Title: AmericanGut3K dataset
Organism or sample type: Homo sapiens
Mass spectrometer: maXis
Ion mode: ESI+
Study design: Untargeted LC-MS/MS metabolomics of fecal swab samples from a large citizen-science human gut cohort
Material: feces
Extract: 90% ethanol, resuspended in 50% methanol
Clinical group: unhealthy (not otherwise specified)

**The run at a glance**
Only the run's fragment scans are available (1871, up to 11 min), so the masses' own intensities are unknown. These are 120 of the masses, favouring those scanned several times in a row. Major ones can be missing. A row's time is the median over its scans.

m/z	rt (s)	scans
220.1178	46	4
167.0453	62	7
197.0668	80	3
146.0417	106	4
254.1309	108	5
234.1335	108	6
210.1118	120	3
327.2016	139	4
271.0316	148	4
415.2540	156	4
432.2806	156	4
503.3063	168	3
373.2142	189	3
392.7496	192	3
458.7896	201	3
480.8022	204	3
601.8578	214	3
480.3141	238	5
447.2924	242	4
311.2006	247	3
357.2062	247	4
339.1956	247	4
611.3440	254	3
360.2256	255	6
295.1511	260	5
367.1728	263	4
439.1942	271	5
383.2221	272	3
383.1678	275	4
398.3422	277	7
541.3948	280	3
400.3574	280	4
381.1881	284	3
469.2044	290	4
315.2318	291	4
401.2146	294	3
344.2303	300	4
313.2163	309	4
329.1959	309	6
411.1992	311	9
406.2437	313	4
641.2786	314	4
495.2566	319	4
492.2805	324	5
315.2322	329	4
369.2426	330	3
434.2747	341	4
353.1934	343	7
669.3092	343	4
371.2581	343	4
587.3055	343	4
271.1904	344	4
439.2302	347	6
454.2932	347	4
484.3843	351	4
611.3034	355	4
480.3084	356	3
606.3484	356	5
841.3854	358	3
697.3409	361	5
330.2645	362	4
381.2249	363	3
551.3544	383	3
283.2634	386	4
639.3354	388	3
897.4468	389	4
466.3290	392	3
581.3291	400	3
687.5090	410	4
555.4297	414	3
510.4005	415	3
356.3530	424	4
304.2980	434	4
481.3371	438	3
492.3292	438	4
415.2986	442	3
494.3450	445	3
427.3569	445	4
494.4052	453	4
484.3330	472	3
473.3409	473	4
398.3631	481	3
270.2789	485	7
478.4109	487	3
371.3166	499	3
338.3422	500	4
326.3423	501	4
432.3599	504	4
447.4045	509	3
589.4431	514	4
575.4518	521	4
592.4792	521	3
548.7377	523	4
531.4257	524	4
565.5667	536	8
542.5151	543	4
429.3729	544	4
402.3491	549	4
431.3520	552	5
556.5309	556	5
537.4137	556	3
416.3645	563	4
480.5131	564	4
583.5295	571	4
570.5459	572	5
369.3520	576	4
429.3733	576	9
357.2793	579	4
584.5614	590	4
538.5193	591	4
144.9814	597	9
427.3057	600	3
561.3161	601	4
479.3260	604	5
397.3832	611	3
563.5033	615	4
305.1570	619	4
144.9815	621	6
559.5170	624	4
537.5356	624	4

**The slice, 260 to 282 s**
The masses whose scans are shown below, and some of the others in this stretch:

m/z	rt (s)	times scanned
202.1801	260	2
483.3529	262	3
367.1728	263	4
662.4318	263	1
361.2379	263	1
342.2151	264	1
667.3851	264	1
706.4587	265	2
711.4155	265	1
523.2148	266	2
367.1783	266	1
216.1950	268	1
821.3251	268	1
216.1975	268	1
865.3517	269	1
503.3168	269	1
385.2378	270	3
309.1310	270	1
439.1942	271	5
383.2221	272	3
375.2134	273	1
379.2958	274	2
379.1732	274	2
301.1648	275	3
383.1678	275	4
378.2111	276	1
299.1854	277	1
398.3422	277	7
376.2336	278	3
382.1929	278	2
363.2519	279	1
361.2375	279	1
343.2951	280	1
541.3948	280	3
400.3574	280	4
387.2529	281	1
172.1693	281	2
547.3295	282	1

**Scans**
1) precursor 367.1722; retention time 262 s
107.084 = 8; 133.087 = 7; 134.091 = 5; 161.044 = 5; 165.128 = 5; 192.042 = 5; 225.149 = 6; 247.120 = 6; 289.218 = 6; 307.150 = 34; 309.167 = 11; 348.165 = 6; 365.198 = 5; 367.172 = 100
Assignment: Best ion formula, uncertain: C17H28NaO7+.

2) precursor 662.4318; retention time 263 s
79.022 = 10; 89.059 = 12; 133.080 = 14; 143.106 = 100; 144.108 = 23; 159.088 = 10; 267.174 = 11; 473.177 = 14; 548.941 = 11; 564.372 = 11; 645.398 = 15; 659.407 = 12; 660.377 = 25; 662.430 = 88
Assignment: Ion formula C30H64NO14+; adduct and structure open. This scan alone may not settle the call.
Peak assignments: 89.059 C4H9O2+; 143.106 C8H15O2+; 267.174 C19H23O+; 564.372 C28H54NO10+; 662.430 C30H64NO14+ precursor

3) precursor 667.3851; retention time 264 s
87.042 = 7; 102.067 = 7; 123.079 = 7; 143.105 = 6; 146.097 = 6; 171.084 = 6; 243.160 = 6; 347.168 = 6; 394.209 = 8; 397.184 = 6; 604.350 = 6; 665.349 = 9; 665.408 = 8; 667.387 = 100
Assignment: Best ion formula, uncertain: C30H60NaO14+. This ion alone may not settle the call.

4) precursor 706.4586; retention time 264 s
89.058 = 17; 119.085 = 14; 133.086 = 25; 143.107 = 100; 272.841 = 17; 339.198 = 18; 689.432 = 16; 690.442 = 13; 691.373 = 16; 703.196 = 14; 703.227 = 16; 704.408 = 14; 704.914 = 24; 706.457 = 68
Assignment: Best ion formula, uncertain: C32H68NO15+. This scan alone may not settle the call.

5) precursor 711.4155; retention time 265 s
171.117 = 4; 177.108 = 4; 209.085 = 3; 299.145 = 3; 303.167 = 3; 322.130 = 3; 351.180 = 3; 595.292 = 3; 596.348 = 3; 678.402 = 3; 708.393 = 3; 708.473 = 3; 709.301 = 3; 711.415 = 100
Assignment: Best ion formula, uncertain: C32H64NaO15+. This ion alone may not settle the call.

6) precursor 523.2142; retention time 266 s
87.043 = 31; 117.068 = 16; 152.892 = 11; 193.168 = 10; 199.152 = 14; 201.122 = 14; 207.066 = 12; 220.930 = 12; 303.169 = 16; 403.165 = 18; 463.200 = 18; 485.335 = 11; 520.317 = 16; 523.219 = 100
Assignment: Small ions: 87.043 C4H7O2+.

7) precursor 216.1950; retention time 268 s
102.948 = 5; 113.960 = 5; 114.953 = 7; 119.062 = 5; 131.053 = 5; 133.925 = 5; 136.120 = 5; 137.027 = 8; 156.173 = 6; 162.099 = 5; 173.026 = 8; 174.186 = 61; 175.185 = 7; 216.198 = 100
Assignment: Ranked ion formulas (unconfirmed): C12H26NO2+ 0.11. Mass differences fit C2H4O2 to 156.173. Small ions: 174.186 C10H24NO+.

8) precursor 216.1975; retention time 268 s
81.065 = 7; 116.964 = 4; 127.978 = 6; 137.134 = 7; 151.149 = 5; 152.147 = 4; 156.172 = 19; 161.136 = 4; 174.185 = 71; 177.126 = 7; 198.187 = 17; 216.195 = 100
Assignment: Mass differences fit H2O to 198.187. Small ions: 174.185 C10H24NO+.

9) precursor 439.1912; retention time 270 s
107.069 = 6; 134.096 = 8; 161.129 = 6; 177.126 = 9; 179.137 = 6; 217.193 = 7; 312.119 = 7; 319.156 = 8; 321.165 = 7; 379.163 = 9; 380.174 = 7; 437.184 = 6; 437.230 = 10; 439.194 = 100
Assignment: Best ion formula, uncertain: C20H32NaO9+. This scan alone may not settle the call.

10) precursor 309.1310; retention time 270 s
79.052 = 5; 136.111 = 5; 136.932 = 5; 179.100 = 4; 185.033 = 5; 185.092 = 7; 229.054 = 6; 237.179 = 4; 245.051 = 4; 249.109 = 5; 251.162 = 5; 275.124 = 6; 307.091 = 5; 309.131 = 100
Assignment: Best ion formula, uncertain: C14H22NaO6+.

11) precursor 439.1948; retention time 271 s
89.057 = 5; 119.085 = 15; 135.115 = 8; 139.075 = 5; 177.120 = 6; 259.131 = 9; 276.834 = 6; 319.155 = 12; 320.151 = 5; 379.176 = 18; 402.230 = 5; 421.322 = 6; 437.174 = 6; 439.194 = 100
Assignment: Best ion formula, uncertain: C20H32NaO9+. This scan alone may not settle the call.

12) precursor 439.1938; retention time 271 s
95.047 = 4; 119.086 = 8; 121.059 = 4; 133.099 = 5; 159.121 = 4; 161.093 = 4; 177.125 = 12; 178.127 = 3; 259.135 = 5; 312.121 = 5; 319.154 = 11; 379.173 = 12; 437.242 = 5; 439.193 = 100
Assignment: Best ion formula, uncertain: C20H32NaO9+.
Peak assignments: 95.047 C4H8NaO+; 119.086 C9H11+; 161.093 C9H14NaO+; 177.125 C10H18NaO+; 312.121 C15H20O7+•; 319.154 C18H23O5+; 379.173 C18H28NaO7+; 439.193 C20H32NaO9+ precursor

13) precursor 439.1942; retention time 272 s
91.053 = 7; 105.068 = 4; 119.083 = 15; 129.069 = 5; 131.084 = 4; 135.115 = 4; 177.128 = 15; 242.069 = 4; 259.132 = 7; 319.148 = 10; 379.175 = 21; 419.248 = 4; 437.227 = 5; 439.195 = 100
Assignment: Best ion formula, uncertain: C20H32NaO9+. This scan alone may not settle the call.

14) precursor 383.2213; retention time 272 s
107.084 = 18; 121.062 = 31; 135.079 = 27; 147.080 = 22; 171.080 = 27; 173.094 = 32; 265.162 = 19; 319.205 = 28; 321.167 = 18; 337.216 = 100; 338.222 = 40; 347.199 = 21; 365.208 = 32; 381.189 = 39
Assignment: Ion formula C24H31O4+; adduct and structure open. This scan alone may not settle the call.
Peak assignments: 147.080 C10H11O+; 171.080 C12H11O+; 319.205 C23H27O+; 337.216 C23H29O2+; 347.199 C24H27O2+; 365.208 C24H29O3+

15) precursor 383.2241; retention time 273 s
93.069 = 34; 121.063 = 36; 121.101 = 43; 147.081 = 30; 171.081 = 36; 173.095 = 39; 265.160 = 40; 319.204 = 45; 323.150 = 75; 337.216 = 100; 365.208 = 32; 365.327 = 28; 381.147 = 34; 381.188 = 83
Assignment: Ion formula C24H31O4+; adduct and structure open. This scan alone may not settle the call.

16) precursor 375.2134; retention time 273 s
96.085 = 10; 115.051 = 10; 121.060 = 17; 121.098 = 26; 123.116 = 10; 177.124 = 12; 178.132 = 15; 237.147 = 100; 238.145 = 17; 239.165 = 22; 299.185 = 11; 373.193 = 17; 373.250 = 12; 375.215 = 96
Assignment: Best ion formula, uncertain: C20H32NaO5+. This ion alone may not settle the call.
Peak assignments: 123.116 C9H15+; 177.124 C10H18NaO+; 237.147 C14H21O3+; 239.165 C14H23O3+; 299.185 C16H27O5+; 375.215 C20H32NaO5+ precursor

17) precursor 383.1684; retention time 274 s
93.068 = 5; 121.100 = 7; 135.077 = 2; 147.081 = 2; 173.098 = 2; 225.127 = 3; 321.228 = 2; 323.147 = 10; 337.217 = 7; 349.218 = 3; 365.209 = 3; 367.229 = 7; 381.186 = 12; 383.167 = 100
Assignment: Best ion formula, uncertain: C17H28NaO8+. This scan alone may not settle the call.

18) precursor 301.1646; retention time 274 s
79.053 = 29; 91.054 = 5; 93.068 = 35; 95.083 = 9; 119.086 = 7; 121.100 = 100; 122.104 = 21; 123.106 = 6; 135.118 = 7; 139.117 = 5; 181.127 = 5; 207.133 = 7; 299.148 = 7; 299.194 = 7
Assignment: Ion C15H25O6+, likely [M+H]+ of C15H24O6; structure open. This scan alone may not settle the call.
Peak assignments: 79.053 C6H7+; 91.054 C7H7+; 121.100 C9H13+

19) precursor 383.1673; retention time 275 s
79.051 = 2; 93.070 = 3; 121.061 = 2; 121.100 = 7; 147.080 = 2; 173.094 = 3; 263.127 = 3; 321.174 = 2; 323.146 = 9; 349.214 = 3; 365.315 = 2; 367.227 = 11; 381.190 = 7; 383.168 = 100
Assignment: Ion C17H28NaO8+, likely [M+Na]+ of C17H28O8; structure open.
Peak assignments: 93.070 C7H9+; 121.061 C6H10NaO+; 121.100 C9H13+; 147.080 C10H11O+; 173.094 C10H14NaO+; 263.127 C15H19O4+; 323.146 C15H24NaO6+; 383.168 C17H28NaO8+ precursor

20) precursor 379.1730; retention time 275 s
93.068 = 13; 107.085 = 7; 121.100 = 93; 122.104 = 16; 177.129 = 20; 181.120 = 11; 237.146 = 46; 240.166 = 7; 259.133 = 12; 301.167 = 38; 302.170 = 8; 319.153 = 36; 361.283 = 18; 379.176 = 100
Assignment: Small ions: 121.100 C9H13+, 107.085 C8H11+.

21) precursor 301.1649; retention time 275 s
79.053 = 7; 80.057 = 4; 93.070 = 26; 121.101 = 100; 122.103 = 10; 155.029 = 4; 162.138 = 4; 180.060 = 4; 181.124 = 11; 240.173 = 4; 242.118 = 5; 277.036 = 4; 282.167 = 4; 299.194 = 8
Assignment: Ion C15H25O6+, likely [M+H]+ of C15H24O6; structure open.
Peak assignments: 79.053 C6H7+; 93.070 C7H9+; 121.101 C9H13+

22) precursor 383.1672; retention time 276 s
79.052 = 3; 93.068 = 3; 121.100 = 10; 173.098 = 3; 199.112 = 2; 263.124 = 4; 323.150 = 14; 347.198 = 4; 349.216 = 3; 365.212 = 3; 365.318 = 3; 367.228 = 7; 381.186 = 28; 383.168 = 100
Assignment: Best ion formula, uncertain: C17H28NaO8+.

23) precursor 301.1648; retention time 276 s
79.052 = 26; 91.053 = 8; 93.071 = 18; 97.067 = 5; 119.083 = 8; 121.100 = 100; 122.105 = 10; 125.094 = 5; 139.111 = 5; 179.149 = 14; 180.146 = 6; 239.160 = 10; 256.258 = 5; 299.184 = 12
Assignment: Ion C15H25O6+, likely [M+H]+ of C15H24O6; structure open.
Peak assignments: 91.053 C7H7+; 93.071 C7H9+; 121.100 C9H13+; 139.111 C9H15O+

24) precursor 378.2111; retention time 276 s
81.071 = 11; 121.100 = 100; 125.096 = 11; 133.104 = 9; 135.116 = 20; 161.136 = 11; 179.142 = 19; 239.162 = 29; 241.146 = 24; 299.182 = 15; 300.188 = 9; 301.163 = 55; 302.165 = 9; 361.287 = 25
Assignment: Comes out with scan 19, and the two masses fit one molecule, C17H28O8, as [M+Na]+ there and [M+NH4]+ here. That would make the ion C17H32NO8+.
Peak assignments: 121.100 C9H13+; 125.096 C8H13O+; 135.116 C10H15+; 179.142 C12H19O+; 241.146 C16H19NO+•; 301.163 C15H25O6+

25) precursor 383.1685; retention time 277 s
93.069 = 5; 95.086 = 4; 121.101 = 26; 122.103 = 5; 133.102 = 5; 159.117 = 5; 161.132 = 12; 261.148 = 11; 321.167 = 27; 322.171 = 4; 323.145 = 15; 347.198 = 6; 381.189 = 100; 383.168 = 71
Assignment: Ion C17H28NaO8+, likely [M+Na]+ of C17H28O8; structure open.

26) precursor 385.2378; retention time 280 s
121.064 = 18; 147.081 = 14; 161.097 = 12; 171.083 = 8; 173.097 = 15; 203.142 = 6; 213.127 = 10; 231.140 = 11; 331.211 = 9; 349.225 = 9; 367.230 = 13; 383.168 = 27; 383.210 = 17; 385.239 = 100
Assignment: Best ion formula, uncertain: C24H33O4+.

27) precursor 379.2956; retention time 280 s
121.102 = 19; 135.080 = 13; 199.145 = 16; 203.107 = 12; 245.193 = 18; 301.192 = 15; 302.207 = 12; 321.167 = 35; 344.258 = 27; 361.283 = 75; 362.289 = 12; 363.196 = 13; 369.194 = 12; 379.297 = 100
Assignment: Best ion formula, uncertain: C22H39N2O3+.

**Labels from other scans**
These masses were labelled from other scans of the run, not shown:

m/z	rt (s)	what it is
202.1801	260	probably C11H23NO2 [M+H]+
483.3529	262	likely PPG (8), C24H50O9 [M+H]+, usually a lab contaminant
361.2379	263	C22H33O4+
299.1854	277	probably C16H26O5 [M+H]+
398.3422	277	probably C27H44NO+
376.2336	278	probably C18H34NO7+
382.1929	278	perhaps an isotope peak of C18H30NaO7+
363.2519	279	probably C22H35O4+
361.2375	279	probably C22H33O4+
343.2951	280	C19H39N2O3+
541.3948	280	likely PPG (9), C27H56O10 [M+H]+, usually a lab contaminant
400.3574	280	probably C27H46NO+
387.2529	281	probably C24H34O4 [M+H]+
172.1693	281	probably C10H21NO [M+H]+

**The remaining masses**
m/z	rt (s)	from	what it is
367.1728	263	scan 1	tentatively C17H28NaO7+
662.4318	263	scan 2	probably C30H64NO14+
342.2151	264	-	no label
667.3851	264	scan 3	tentatively C30H60NaO14+
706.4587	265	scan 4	tentatively C32H68NO15+
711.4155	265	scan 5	tentatively C32H64NaO15+
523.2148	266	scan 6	no label
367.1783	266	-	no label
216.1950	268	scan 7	no label
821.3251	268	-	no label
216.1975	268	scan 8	no label
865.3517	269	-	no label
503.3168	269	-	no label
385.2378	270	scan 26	tentatively C24H33O4+
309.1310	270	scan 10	tentatively C14H22NaO6+
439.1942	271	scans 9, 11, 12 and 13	tentatively C20H32NaO9+
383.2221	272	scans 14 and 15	probably C24H31O4+
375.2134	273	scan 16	tentatively C20H32NaO5+
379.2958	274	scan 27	tentatively C22H39N2O3+
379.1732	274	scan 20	no label
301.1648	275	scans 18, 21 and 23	probably C15H24O6 [M+H]+
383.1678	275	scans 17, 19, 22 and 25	probably C17H28O8 [M+Na]+
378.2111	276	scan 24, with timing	probably [M+NH4]+ of the molecule that gives 383.1678 (C17H28O8)
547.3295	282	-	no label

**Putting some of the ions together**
- At 275 s, 2 masses probably come from one molecule, C17H28O8: 383.1678 [M+Na]+ and 378.2111 [M+NH4]+.